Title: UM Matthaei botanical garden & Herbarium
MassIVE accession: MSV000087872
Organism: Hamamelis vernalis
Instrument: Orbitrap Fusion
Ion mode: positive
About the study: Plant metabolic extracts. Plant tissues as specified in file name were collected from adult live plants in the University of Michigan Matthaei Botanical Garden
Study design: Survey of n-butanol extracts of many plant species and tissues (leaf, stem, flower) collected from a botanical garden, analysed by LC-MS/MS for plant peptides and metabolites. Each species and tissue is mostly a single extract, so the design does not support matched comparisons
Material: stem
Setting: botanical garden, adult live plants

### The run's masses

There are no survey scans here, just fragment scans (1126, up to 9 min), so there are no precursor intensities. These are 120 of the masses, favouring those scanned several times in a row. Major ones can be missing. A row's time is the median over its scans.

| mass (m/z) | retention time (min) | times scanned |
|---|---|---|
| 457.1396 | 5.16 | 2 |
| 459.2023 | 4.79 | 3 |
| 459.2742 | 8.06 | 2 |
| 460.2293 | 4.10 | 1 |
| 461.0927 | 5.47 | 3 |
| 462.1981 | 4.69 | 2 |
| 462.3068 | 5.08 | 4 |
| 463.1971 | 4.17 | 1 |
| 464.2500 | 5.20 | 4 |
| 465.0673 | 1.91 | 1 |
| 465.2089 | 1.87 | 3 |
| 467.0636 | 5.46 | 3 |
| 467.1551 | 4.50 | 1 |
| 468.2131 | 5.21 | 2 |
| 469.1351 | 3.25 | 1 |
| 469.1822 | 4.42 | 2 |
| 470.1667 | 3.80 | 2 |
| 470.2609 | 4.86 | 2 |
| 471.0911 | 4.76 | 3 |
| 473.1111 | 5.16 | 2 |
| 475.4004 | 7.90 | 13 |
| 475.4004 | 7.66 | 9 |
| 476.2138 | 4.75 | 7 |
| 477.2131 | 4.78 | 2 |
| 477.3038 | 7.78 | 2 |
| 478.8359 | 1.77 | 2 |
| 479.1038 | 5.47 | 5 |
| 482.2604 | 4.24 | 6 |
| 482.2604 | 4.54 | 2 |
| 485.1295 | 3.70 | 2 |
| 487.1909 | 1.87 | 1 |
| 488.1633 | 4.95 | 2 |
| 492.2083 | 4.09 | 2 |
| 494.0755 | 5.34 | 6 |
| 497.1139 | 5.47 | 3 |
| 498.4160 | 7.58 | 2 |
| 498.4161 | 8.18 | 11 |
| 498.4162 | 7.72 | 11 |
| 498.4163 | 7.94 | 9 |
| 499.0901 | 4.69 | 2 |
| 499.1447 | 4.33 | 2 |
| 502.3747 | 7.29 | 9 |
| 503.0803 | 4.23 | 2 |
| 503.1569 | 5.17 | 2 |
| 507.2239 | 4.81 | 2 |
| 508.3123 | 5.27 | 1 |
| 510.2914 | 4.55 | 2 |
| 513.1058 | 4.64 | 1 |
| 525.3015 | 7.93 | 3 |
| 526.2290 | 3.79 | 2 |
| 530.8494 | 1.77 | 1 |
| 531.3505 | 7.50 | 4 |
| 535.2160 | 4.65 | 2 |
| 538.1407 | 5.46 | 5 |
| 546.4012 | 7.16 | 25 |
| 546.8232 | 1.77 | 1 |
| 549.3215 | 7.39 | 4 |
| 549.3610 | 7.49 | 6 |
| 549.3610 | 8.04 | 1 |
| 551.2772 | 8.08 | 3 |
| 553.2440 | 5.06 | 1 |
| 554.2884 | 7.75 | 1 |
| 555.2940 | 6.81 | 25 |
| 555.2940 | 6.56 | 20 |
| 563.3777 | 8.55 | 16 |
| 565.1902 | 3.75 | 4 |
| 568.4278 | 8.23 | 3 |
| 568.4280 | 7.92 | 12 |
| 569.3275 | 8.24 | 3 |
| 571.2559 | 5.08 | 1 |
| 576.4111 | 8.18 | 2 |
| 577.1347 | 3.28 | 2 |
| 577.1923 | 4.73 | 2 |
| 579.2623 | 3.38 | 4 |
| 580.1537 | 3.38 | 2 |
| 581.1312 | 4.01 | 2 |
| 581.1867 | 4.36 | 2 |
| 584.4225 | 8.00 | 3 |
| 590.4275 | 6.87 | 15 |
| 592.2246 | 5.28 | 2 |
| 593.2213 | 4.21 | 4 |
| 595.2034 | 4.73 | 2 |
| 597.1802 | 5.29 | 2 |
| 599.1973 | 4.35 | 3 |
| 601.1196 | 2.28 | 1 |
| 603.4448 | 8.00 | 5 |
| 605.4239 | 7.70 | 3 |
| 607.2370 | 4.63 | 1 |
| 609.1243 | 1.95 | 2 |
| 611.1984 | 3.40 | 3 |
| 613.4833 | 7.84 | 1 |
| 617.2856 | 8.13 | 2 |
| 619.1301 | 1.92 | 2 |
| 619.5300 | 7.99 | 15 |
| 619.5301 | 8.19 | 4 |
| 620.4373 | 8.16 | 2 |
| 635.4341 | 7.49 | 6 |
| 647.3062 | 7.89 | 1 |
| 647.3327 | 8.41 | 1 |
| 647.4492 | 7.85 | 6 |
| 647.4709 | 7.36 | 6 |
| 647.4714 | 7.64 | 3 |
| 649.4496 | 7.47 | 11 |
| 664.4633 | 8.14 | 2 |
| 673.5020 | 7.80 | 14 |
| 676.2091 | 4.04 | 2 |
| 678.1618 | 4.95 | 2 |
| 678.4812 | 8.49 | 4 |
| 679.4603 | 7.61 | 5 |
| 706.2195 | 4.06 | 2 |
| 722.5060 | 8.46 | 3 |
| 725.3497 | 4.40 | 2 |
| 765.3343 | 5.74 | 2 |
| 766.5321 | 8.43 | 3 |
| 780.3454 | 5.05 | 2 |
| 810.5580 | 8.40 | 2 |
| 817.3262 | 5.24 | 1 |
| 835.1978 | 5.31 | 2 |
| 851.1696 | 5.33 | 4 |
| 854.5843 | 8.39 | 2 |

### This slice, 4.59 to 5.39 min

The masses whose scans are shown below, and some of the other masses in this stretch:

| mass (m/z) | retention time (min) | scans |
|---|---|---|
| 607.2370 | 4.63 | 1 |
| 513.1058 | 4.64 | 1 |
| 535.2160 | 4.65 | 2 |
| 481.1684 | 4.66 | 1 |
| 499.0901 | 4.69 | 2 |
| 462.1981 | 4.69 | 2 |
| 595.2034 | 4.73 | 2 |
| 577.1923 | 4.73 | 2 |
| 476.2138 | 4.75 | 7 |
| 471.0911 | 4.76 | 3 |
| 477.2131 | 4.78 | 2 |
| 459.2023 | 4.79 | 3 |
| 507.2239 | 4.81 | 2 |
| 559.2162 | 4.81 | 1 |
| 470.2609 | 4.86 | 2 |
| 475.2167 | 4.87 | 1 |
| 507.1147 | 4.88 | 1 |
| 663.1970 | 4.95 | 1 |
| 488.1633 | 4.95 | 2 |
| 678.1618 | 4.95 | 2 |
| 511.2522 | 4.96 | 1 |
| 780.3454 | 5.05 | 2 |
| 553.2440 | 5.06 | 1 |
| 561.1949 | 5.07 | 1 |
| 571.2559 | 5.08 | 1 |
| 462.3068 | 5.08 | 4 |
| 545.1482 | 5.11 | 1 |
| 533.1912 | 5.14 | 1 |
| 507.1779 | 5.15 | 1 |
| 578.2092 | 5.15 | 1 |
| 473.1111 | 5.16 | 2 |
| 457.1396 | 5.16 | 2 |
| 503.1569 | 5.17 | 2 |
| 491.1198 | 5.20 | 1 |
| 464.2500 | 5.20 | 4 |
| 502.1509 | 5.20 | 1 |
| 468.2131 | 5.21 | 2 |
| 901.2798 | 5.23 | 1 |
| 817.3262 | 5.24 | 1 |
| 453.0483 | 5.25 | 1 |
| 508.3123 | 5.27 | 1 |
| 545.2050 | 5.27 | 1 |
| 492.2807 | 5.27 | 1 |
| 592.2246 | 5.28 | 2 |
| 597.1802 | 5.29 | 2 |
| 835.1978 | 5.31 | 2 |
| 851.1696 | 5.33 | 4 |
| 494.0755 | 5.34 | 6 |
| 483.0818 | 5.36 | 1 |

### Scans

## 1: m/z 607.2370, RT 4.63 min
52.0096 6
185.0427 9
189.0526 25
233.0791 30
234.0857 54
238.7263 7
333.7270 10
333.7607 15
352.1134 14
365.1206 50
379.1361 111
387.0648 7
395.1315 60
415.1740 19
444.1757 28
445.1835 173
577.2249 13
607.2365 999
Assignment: [M+Na]+ of C28H40O13; a weak lead is COc1cc(CCCO)cc(OC)c1OC(CO)Cc1cc(OC)c(OC2OC(CO)C(O)C(O)C2O)c(OC)c1 or something close to it. (p = 0.52).
Fragment ions:
- 185.0427 = C6H10NaO5+
- 189.0526 = C9H10NaO3+
- 233.0791 = C11H14NaO4+
- 234.0857 = C11H15NaO4+•
- 365.1206 = C16H22NaO8+
- 379.1361 = C17H24NaO8+
- 395.1315 = C17H24NaO9+
- 444.1757 = C22H29NaO8+•
- 445.1835 = C22H30NaO8+ (loss of C6H10O5)
- 577.2249 = C27H38NaO12+ (loss of CH2O)
- 607.2365 = precursor

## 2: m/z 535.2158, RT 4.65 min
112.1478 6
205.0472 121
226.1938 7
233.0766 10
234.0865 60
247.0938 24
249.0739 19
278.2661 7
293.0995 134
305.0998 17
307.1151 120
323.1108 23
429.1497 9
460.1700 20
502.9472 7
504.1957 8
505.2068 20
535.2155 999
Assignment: [M+Na]+ of C25H36O11, probably COc1cc(C(O)C(CO)Oc2c(OC)cc(CCCO)cc2OC)cc(OC)c1OC(CO)CO. (p = 0.71).
Fragment ions:
- 205.0472 = C9H10NaO4+
- 234.0865 = C11H15NaO4+•
- 247.0938 = C12H16NaO4+
- 249.0739 = C11H14NaO5+
- 293.0995 = C13H18NaO6+
- 305.0998 = C14H18NaO6+
- 307.1151 = C14H20NaO6+
- 323.1108 = C14H20NaO7+
- 460.1700 = C22H29NaO9+•
- 505.2068 = C24H34NaO10+ (loss of CH2O)
- 535.2155 = precursor
Possible structures for C25H36O11 [M+Na]+ (probability):
- 0.71 COc1cc(C(O)C(CO)Oc2c(OC)cc(CCCO)cc2OC)cc(OC)c1OC(CO)CO
- 0.29 not listed

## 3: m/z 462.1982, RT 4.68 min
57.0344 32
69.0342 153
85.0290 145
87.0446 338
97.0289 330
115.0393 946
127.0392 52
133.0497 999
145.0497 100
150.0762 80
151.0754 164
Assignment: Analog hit: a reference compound | CC(C)=CCc1cc(OC2OC(COC3OCC(O)(CO)C3O)C(O)C(O)C2O)ccc1O | [M+NH4]+ | delta -28.0313 | -C2H4. (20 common, 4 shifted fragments) Ion C20H32NO11+, neutral C20H28O11. The link is tentative.
Fragment ions:
- 57.0344 = C3H5O+
- 69.0342 = C4H5O+
- 85.0290 = C4H5O2+
- 87.0446 = C4H7O2+
- 97.0289 = C5H5O2+
- 115.0393 = C5H7O3+
- 127.0392 = C6H7O3+
- 133.0497 = C5H9O4+
- 145.0497 = C6H9O4+
- 150.0762 = C5H12NO4+
- 151.0754 = C9H11O2+

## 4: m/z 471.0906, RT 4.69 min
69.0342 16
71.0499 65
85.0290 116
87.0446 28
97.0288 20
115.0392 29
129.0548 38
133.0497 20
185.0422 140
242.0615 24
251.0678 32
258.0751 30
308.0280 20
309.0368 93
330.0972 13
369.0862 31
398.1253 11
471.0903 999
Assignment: Likely Kaempferol-3-O-glucoside, O=c1c(OC2OC(CO)C(O)C(O)C2O)c(-c2ccc(O)cc2)oc2cc(O)cc(O)c12 or a close isomer (C21H20O11, [M+Na]+). (p = 0.77).
Fragment ions:
- 69.0342 = C4H5O+
- 71.0499 = C4H7O+
- 85.0290 = C4H5O2+
- 87.0446 = C4H7O2+
- 97.0288 = C5H5O2+
- 115.0392 = C5H7O3+
- 129.0548 = C6H9O3+
- 133.0497 = C5H9O4+
- 185.0422 = C6H10NaO5+
- 251.0678 = C14H12NaO3+
- 308.0280 = C15H9NaO6+•
- 309.0368 = C15H10NaO6+ (loss of C6H10O5)
- 471.0903 = precursor

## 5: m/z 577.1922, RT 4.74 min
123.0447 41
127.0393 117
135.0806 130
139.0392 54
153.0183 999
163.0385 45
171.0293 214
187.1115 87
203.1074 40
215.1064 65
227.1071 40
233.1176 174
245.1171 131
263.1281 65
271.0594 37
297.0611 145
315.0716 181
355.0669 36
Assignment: Ion formula C28H33O13+; adduct and structure open. (p = 0.98).
Fragment ions:
- 123.0447 = C7H7O2+
- 127.0393 = C6H7O3+
- 135.0806 = C9H11O+
- 139.0392 = C7H7O3+
- 153.0183 = C7H5O4+
- 163.0385 = C9H7O3+
- 171.0293 = C7H7O5+
- 187.1115 = C13H15O+
- 203.1074 = C13H15O2+
- 215.1064 = C14H15O2+
- 233.1176 = C14H17O3+
- 245.1171 = C15H17O3+
- 263.1281 = C15H19O4+
- 297.0611 = C13H13O8+
- 315.0716 = C13H15O9+

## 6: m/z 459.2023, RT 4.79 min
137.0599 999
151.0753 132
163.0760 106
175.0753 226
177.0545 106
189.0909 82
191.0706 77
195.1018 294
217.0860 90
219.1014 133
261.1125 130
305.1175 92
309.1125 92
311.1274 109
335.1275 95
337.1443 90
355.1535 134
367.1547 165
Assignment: Best ion formula, uncertain: C25H31O8+. (p = 0.86).
Fragment ions:
- 137.0599 = C8H9O2+
- 151.0753 = C9H11O2+
- 163.0760 = C10H11O2+
- 175.0753 = C11H11O2+
- 177.0545 = C10H9O3+
- 189.0909 = C12H13O2+
- 191.0706 = C11H11O3+
- 195.1018 = C11H15O3+
- 217.0860 = C13H13O3+
- 219.1014 = C13H15O3+
- 261.1125 = C15H17O4+ (loss of C10H14O4)
- 309.1125 = C19H17O4+ (loss of C6H14O4)
- 311.1274 = C19H19O4+ (loss of C6H12O4)
- 337.1443 = C21H21O4+ (loss of C4H10O4)
- 355.1535 = C21H23O5+ (loss of C4H8O3)
- 367.1547 = C22H23O5+ (loss of C3H8O3)

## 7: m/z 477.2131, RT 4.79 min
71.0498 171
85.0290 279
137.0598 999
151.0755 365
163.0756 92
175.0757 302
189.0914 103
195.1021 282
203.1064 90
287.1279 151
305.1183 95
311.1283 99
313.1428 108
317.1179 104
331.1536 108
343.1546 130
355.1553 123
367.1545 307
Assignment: Ion C25H33O9+, likely [M+H]+ of C25H32O9; structure open. (p = 0.85).
Fragment ions:
- 71.0498 = C4H7O+
- 85.0290 = C4H5O2+
- 137.0598 = C8H9O2+
- 151.0755 = C9H11O2+
- 163.0756 = C10H11O2+
- 175.0757 = C11H11O2+
- 189.0914 = C12H13O2+
- 195.1021 = C11H15O3+
- 203.1064 = C13H15O2+
- 287.1279 = C17H19O4+ (loss of C8H14O5)
- 311.1283 = C19H19O4+ (loss of C6H14O5)
- 313.1428 = C19H21O4+ (loss of C6H12O5)
- 331.1536 = C19H23O5+ (loss of C6H10O4)
- 343.1546 = C20H23O5+ (loss of C5H10O4)
- 355.1553 = C21H23O5+ (loss of C4H10O4)
- 367.1545 = C22H23O5+

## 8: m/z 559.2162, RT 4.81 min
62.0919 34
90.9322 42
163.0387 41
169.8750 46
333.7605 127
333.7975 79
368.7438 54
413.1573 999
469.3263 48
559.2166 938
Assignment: Best ion formula, uncertain: C27H36NaO11+. This ion alone may not settle the call. (p = 0.53).
Fragment ions:
- 163.0387 = C9H7O3+
- 413.1573 = C21H26NaO7+ (loss of C6H10O4)
- 559.2166 = precursor

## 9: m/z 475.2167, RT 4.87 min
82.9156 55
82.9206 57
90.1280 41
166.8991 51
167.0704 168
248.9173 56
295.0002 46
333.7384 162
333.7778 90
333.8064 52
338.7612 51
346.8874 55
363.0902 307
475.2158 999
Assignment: Ion formula C22H35O11+; adduct and structure open. This scan alone may not settle the call.

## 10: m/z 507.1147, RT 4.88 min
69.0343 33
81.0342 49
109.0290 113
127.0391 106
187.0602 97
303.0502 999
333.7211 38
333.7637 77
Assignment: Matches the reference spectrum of Quercetin-3-O-glucosyl-6''-acetate. Formula C23H22O13, ion [M+H]+, structure O(c1c(-c2ccc(O)c(O)c2)oc2cc(O)cc(O)c2c1=O)C1OC(COC(C)=O)C(O)C(O)C1O. No standard was run, so an isomer is possible.
Fragment ions:
- 81.0342 = C5H5O+
- 109.0290 = C6H5O2+
- 127.0391 = C6H7O3+
- 187.0602 = C8H11O5+
- 303.0502 = C15H11O7+

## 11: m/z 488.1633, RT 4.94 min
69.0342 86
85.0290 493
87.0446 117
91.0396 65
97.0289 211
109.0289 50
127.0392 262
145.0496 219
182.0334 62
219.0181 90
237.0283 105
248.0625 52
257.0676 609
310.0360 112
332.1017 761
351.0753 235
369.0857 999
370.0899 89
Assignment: Small ions: 127.0392 C6H7O3+, 109.0289 C6H5O2+, 97.0289 C5H5O2+, 91.0396 C3H7O3+, 87.0446 C4H7O2+, 85.0290 C4H5O2+, 69.0342 C4H5O+. Ranked ion formulas (unconfirmed): C21H27N3NaO9+ 0.12.

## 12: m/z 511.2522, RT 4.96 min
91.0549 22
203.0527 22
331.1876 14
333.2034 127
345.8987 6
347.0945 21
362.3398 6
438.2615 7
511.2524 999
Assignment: Best ion formula, uncertain: C24H40NaO10+. (p = 0.68).
Fragment ions:
- 91.0549 = C7H7+
- 203.0527 = C6H12NaO6+
- 331.1876 = C18H28NaO4+ (loss of C6H12O6)
- 333.2034 = C18H30NaO4+ (loss of C6H10O6)
- 347.0945 = C12H20NaO10+ (loss of C12H20)
- 511.2524 = precursor
Possible structures for C24H40O10 [M+Na]+ (probability):
- 0.13 O=C(CCOCCOCCOCCOCCOCCOCCOCCO)OCc1ccccc1
- 0.87 not listed

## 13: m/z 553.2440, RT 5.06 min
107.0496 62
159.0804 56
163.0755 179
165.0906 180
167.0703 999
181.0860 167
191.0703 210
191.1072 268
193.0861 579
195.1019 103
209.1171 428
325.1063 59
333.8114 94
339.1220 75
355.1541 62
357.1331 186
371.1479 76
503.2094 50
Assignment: Best ion formula, uncertain: C31H37O9+. (p = 0.66).
Fragment ions:
- 107.0496 = C7H7O+
- 159.0804 = C11H11O+
- 163.0755 = C10H11O2+
- 165.0906 = C10H13O2+
- 167.0703 = C9H11O3+
- 181.0860 = C10H13O3+
- 191.0703 = C11H11O3+
- 191.1072 = C12H15O2+
- 193.0861 = C11H13O3+
- 195.1019 = C11H15O3+
- 209.1171 = C12H17O3+
- 325.1063 = C19H17O5+
- 339.1220 = C20H19O5+
- 355.1541 = C21H23O5+ (loss of C10H14O4)
- 357.1331 = C20H21O6+ (loss of C11H16O3)
- 371.1479 = C21H23O6+ (loss of C10H14O3)
- 503.2094 = C30H31O7+

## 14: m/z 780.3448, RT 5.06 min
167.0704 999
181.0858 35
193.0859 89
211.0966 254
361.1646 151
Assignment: Ion C38H54NO16+, likely [M+NH4]+ of C38H50O16; structure open. (p = 0.83).
Fragment ions:
- 167.0704 = C9H11O3+
- 193.0859 = C11H13O3+
- 211.0966 = C11H15O4+
- 361.1646 = C20H25O6+

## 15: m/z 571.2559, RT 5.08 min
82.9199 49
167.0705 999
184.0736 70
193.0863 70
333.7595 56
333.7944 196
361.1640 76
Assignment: Ion formula C31H39O10+; adduct and structure open. (p = 0.96).
Fragment ions:
- 167.0705 = C9H11O3+
- 193.0863 = C11H13O3+
- 361.1640 = C20H25O6+

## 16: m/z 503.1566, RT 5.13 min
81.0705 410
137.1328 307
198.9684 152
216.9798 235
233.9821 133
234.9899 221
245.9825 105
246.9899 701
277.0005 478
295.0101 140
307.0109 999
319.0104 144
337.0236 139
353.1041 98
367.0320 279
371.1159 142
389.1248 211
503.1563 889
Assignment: Neutral losses: C5H8O4 to 371.1159. Small ions: 137.1328 C10H17+, 81.0705 C6H9+.

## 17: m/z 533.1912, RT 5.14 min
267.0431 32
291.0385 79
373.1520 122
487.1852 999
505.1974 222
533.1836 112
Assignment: Neutral losses: CO to 505.1974, CH2O2 to 487.1852. Ranked ion formulas (unconfirmed): C29H29N2O8+ 0.60; C21H33N4O10S+ 0.09. If right, neutral C29H28N2O8, [M+H]+. If C29H29N2O8+: assigned product ions: 505.1974 C28H29N2O7+, 487.1852 C28H27N2O6+.

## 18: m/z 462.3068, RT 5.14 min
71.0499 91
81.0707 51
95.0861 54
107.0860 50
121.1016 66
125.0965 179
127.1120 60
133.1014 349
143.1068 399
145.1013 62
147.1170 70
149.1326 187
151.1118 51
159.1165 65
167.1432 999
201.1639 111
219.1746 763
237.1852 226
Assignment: Ion C23H44NO8+, likely [M+NH4]+ of C23H40O8; structure open. (p = 0.81).
Fragment ions:
- 71.0499 = C4H7O+
- 81.0707 = C6H9+
- 95.0861 = C7H11+
- 107.0860 = C8H11+
- 121.1016 = C9H13+
- 125.0965 = C8H13O+
- 127.1120 = C8H15O+
- 133.1014 = C10H13+
- 143.1068 = C8H15O2+
- 145.1013 = C11H13+
- 147.1170 = C11H15+
- 149.1326 = C11H17+
- 151.1118 = C10H15O+
- 159.1165 = C12H15+
- 167.1432 = C11H19O+
- 201.1639 = C15H21+
- 219.1746 = C15H23O+
- 237.1852 = C15H25O2+

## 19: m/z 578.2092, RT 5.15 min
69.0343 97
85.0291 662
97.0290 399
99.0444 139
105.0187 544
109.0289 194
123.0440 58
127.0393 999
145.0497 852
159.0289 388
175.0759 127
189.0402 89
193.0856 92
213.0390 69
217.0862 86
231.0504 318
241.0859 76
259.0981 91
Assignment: Ion C24H36NO15+, likely [M+NH4]+ of C24H32O15; structure open. (p = 0.99).
Fragment ions:
- 69.0343 = C4H5O+
- 85.0291 = C4H5O2+
- 97.0290 = C5H5O2+
- 99.0444 = C5H7O2+
- 105.0187 = C3H5O4+
- 109.0289 = C6H5O2+
- 123.0440 = C7H7O2+
- 127.0393 = C6H7O3+
- 145.0497 = C6H9O4+
- 159.0289 = C6H7O5+
- 175.0759 = C11H11O2+
- 189.0402 = C7H9O6+
- 193.0856 = C11H13O3+
- 213.0390 = C9H9O6+
- 217.0862 = C13H13O3+
- 231.0504 = C9H11O7+
- 241.0859 = C15H13O3+
- 259.0981 = C15H15O4+

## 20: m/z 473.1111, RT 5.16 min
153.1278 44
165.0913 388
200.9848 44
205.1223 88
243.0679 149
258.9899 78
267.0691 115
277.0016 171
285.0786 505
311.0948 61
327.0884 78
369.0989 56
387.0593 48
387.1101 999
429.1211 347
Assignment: Neutral losses: CO2 to 429.1211, C3H2O3 to 387.1101. Ranked ion formulas (unconfirmed): C20H25O11S+ 0.56. If right, neutral C20H24O11S, [M+H]+. If C20H25O11S+: fragment formulas: 429.1211 C19H25O9S+, 387.1101 C17H23O8S+, 327.0884 C15H19O6S+, 311.0948 C15H19O5S+, 285.0786 C13H17O5S+, 277.0016 C9H9O8S+, 267.0691 C13H15O4S+, 258.9899 C9H7O7S+, 243.0679 C11H15O4S+, 205.1223 C13H17O2+, 200.9848 C7H5O5S+, 165.0913 C10H13O2+, 153.1278 C10H17O+.

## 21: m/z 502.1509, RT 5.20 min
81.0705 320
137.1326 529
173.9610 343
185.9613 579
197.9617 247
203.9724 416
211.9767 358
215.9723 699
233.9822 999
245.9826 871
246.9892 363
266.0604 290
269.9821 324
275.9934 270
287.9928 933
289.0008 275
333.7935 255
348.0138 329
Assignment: Small ions: 137.1326 C10H17+, 81.0705 C6H9+.

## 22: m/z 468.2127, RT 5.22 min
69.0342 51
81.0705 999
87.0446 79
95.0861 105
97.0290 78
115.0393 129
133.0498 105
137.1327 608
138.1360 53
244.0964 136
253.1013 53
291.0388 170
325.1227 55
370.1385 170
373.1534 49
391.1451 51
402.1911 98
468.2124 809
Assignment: Ranked ion formulas (unconfirmed): C25H30N3O6+ 0.50. If right, neutral C25H29N3O6, [M+H]+. If C25H30N3O6+: fragment formulas: 402.1911 C22H28NO6+, 373.1534 C23H21N2O3+, 370.1385 C19H20N3O5+, 325.1227 C23H17O2+, 253.1013 C20H13+, 244.0964 C14H14NO3+, 137.1327 C10H17+, 133.0498 C5H9O4+, 115.0393 C5H7O3+, 97.0290 C5H5O2+, 95.0861 C7H11+, 87.0446 C4H7O2+, 81.0705 C6H9+, 69.0342 C4H5O+.

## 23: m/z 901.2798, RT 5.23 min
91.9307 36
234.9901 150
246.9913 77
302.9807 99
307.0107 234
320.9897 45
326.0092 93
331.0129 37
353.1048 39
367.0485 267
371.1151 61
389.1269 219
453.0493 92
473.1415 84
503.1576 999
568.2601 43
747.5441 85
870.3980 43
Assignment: Ion C43H49O21+, likely [M+H]+ of C43H48O21; structure open. This scan alone may not settle the call. (p = 0.86).
Fragment ions:
- 453.0493 = C15H17O16+
- 503.1576 = C25H27O11+

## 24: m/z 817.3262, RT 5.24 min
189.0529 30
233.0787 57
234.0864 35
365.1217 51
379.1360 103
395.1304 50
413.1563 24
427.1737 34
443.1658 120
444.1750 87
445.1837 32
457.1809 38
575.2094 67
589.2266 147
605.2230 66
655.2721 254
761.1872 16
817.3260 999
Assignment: Best ion formula, uncertain: C39H54NaO17+. This scan alone may not settle the call. (p = 0.79).
Fragment ions:
- 189.0529 = C9H10NaO3+
- 233.0787 = C11H14NaO4+
- 234.0864 = C11H15NaO4+•
- 379.1360 = C17H24NaO8+
- 395.1304 = C17H24NaO9+
- 413.1563 = C21H26NaO7+
- 444.1750 = C22H29NaO8+•
- 445.1837 = C22H30NaO8+
- 575.2094 = C27H36NaO12+
- 655.2721 = C33H44NaO12+ (loss of C6H10O5)
- 817.3260 = precursor

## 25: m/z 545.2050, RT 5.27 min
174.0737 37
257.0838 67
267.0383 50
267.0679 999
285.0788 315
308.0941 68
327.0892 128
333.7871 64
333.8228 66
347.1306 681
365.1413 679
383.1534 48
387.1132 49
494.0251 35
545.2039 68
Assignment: Best ion formula, uncertain: C28H33O11+. This scan alone may not settle the call.

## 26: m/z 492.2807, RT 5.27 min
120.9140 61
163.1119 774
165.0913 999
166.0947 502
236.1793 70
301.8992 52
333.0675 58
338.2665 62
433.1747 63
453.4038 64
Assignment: Best ion formula, uncertain: C23H42NO10+. This ion alone may not settle the call. (p = 0.68).
Fragment ions:
- 163.1119 = C11H15O+
- 165.0913 = C10H13O2+

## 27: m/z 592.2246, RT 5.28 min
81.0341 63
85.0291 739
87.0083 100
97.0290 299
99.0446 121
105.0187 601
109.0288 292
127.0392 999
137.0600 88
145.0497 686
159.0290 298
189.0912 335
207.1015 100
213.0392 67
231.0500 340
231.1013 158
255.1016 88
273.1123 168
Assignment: Ion C25H38NO15+, likely [M+NH4]+ of C25H34O15; structure open. (p = 0.96).
Fragment ions:
- 81.0341 = C5H5O+
- 85.0291 = C4H5O2+
- 87.0083 = C3H3O3+
- 97.0290 = C5H5O2+
- 99.0446 = C5H7O2+
- 105.0187 = C3H5O4+
- 109.0288 = C6H5O2+
- 127.0392 = C6H7O3+
- 137.0600 = C8H9O2+
- 145.0497 = C6H9O4+
- 159.0290 = C6H7O5+
- 189.0912 = C12H13O2+
- 207.1015 = C12H15O3+
- 213.0392 = C9H9O6+
- 231.0500 = C9H11O7+
- 231.1013 = C14H15O3+
- 255.1016 = C16H15O3+
- 273.1123 = C16H17O4+

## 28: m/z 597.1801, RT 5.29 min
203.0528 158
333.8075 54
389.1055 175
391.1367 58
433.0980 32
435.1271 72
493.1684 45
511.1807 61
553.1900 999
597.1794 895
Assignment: Appears at about the same time as scan 27, and the two masses fit one molecule, C25H34O15, as [M+NH4]+ there and [M+Na]+ here. The ion is then C25H34NaO15+.
Fragment ions:
- 203.0528 = C6H12NaO6+
- 389.1055 = C14H22NaO11+
- 391.1367 = C18H24NaO8+
- 435.1271 = C19H24NaO10+ (loss of C6H10O5)
- 553.1900 = C24H34NaO13+ (loss of CO2)
- 597.1794 = precursor

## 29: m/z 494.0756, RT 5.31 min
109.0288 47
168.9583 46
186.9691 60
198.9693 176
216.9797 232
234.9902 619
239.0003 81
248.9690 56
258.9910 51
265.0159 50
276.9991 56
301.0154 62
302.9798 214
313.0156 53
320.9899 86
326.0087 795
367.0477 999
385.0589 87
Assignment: Ranked ion formulas (unconfirmed): C21H20NO11S+ 0.15.

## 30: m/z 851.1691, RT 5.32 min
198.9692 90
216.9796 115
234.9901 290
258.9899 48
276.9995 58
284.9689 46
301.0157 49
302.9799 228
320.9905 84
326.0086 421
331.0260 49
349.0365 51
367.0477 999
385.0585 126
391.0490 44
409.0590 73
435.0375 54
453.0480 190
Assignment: Best ion formula, uncertain: C40H35O21+. This ion alone may not settle the call.

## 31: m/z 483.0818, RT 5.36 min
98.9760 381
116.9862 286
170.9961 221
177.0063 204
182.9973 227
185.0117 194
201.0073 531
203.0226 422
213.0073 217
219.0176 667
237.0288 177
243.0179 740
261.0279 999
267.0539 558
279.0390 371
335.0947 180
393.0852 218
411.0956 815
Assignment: Ranked ion formulas (unconfirmed): C18H19N4O10S+ 0.30.

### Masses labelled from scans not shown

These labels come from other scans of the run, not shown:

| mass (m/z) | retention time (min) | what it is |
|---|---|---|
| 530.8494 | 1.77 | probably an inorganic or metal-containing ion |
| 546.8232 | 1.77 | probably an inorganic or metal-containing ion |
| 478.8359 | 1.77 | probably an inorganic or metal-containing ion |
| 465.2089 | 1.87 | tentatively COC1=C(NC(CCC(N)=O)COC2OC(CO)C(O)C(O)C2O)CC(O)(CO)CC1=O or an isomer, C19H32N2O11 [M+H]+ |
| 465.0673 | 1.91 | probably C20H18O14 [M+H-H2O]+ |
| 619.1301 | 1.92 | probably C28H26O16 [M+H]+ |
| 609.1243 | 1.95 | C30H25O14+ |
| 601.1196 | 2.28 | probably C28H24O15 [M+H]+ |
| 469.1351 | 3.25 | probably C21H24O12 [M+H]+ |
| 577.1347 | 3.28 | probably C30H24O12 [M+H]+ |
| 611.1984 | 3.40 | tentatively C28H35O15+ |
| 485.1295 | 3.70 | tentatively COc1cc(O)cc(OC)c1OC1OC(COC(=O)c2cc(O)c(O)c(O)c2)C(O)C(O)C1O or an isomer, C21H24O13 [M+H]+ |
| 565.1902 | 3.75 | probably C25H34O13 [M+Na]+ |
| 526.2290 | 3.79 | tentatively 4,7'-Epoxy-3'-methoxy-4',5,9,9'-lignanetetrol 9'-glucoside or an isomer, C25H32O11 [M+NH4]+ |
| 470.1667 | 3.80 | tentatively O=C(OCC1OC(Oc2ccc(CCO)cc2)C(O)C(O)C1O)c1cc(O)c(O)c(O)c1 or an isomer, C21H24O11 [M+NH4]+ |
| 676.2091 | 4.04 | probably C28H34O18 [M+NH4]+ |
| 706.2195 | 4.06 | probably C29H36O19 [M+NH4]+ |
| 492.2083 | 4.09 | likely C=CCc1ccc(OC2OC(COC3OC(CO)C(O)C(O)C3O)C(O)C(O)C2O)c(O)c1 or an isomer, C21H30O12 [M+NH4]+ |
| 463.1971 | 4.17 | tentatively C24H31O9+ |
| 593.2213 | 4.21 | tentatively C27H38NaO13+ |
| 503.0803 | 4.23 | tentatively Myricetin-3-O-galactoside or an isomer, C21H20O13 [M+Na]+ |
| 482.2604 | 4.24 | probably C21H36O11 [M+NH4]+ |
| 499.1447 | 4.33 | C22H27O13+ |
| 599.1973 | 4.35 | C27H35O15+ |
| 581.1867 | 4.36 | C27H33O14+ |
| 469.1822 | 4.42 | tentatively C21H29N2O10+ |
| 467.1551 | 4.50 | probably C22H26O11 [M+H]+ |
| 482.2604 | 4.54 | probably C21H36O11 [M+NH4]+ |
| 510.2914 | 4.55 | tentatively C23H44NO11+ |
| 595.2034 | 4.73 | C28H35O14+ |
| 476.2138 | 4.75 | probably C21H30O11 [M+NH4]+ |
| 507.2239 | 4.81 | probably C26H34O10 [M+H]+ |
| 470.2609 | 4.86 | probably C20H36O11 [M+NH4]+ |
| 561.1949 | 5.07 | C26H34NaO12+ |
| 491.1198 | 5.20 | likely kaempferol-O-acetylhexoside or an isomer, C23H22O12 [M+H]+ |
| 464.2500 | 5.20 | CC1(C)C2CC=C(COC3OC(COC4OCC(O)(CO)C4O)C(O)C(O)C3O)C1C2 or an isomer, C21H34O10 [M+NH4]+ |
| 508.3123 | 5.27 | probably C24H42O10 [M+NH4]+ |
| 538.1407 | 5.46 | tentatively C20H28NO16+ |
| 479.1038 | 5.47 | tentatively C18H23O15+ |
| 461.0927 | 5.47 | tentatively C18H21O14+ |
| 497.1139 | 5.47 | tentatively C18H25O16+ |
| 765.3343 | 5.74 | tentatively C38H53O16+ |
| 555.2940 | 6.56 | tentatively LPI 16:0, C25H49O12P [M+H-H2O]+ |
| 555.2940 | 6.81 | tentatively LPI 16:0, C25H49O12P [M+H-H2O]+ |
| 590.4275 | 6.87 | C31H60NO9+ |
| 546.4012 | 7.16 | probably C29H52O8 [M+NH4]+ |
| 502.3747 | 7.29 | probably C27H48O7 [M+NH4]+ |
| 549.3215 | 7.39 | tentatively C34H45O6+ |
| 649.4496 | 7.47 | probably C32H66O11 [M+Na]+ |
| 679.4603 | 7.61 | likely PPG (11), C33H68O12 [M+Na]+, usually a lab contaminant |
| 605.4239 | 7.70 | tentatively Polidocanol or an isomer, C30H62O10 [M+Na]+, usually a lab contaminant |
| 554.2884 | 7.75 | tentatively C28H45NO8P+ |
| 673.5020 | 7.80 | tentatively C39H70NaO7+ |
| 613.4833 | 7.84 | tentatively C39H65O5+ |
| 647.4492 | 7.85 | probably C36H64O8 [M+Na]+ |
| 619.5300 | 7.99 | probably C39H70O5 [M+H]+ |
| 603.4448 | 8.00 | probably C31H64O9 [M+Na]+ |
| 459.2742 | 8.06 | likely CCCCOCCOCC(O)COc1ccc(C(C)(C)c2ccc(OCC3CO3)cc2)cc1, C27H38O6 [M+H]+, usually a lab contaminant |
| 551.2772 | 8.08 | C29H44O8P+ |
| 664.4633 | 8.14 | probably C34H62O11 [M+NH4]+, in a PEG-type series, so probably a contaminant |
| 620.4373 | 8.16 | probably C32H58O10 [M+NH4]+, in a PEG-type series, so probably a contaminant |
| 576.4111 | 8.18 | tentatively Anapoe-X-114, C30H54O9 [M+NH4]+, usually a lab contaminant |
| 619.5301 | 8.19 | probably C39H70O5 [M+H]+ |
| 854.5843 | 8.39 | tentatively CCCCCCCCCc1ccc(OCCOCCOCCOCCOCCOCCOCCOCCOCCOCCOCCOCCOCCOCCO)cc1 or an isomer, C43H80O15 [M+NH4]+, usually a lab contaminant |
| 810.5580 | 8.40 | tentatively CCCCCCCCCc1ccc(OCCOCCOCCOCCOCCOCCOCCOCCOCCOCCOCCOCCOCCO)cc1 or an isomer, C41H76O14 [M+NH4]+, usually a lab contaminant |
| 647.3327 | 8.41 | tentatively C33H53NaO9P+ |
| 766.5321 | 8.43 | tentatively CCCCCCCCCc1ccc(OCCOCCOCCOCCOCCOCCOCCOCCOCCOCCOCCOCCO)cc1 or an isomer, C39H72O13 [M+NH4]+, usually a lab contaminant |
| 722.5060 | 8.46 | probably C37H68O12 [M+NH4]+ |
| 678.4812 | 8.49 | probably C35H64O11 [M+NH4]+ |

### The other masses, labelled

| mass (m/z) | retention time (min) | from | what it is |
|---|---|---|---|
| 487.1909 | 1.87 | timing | probably [M+Na]+ of the molecule that gives 465.2089 (C19H32N2O11) |
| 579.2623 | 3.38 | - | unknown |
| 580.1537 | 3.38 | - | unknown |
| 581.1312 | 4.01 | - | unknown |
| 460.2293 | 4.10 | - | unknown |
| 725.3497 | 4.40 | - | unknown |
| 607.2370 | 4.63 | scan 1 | tentatively COc1cc(CCCO)cc(OC)c1OC(CO)Cc1cc(OC)c(OC2OC(CO)C(O)C(O)C2O)c(OC)c1 or an isomer, C28H40O13 [M+Na]+ |
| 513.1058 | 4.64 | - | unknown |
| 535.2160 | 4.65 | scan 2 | likely COc1cc(C(O)C(CO)Oc2c(OC)cc(CCCO)cc2OC)cc(OC)c1OC(CO)CO, C25H36O11 [M+Na]+ |
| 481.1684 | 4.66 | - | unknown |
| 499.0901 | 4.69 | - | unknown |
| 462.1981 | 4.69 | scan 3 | probably C20H28O11 [M+NH4]+ |
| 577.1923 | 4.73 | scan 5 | C28H33O13+ |
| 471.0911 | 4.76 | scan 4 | likely Kaempferol-3-O-glucoside or an isomer, C21H20O11 [M+Na]+ |
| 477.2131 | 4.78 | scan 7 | probably C25H32O9 [M+H]+ |
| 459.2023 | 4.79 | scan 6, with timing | probably [M+H-H2O]+ of the molecule that gives 477.2131 (C25H32O9) |
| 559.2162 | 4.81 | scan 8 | tentatively C27H36NaO11+ |
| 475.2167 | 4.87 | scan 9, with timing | probably C22H35O11+, though it may just be [M+Na]+ of the molecule that gives 470.2609 (C20H36O11) |
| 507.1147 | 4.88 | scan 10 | putatively Quercetin-3-O-glucosyl-6''-acetate or an isomer, C23H22O13 [M+H]+ |
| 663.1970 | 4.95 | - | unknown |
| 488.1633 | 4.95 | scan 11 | unknown |
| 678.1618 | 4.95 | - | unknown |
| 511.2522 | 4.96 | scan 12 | tentatively C24H40NaO10+ |
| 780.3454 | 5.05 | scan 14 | probably C38H50O16 [M+NH4]+ |
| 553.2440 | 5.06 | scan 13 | tentatively C31H37O9+ |
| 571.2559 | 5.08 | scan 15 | C31H39O10+ |
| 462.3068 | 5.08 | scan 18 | probably C23H40O8 [M+NH4]+ |
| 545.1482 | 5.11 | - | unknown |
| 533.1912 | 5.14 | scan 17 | unknown |
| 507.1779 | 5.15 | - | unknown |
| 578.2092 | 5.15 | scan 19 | probably C24H32O15 [M+NH4]+ |
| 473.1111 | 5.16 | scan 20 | unknown |
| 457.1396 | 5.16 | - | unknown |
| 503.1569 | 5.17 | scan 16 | unknown |
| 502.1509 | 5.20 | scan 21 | unknown |
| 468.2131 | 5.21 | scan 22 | unknown |
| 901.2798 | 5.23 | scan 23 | probably C43H48O21 [M+H]+ |
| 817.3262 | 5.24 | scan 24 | tentatively C39H54NaO17+ |
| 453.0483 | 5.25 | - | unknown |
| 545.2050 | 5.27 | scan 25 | tentatively C28H33O11+ |
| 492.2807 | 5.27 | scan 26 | tentatively C23H42NO10+ |
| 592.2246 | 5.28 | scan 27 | probably C25H34O15 [M+NH4]+ |
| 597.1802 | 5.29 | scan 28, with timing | probably [M+Na]+ of the molecule that gives 592.2246 (C25H34O15) |
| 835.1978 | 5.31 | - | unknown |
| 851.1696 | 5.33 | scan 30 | tentatively C40H35O21+ |
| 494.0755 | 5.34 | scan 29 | unknown |
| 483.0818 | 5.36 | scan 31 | unknown |
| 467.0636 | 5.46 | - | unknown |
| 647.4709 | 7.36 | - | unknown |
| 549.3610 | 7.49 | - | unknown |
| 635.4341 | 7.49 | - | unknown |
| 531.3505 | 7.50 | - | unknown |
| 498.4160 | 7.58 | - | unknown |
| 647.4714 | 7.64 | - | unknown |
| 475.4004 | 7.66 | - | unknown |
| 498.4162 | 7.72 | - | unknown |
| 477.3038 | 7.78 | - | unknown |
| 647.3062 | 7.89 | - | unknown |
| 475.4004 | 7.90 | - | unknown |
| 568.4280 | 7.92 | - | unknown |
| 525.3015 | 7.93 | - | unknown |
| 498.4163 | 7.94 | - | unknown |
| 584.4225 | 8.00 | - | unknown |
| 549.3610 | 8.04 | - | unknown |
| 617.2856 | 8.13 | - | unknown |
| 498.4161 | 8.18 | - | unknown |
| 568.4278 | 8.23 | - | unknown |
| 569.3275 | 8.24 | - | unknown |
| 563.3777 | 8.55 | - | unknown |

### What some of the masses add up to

- At 1.87 min, 2 masses probably come from one molecule, tentatively COC1=C(NC(CCC(N)=O)COC2OC(CO)C(O)C(O)C2O)CC(O)(CO)CC1=O or an isomer (C19H32N2O11): 465.2089 [M+H]+ and 487.1909 [M+Na]+.
- At 4.78 min, 2 masses probably come from one molecule, C25H32O9: 477.2131 [M+H]+ and 459.2023 [M+H-H2O]+.
- At 5.28 min, 2 masses probably come from one molecule, C25H34O15: 592.2246 [M+NH4]+ and 597.1802 [M+Na]+.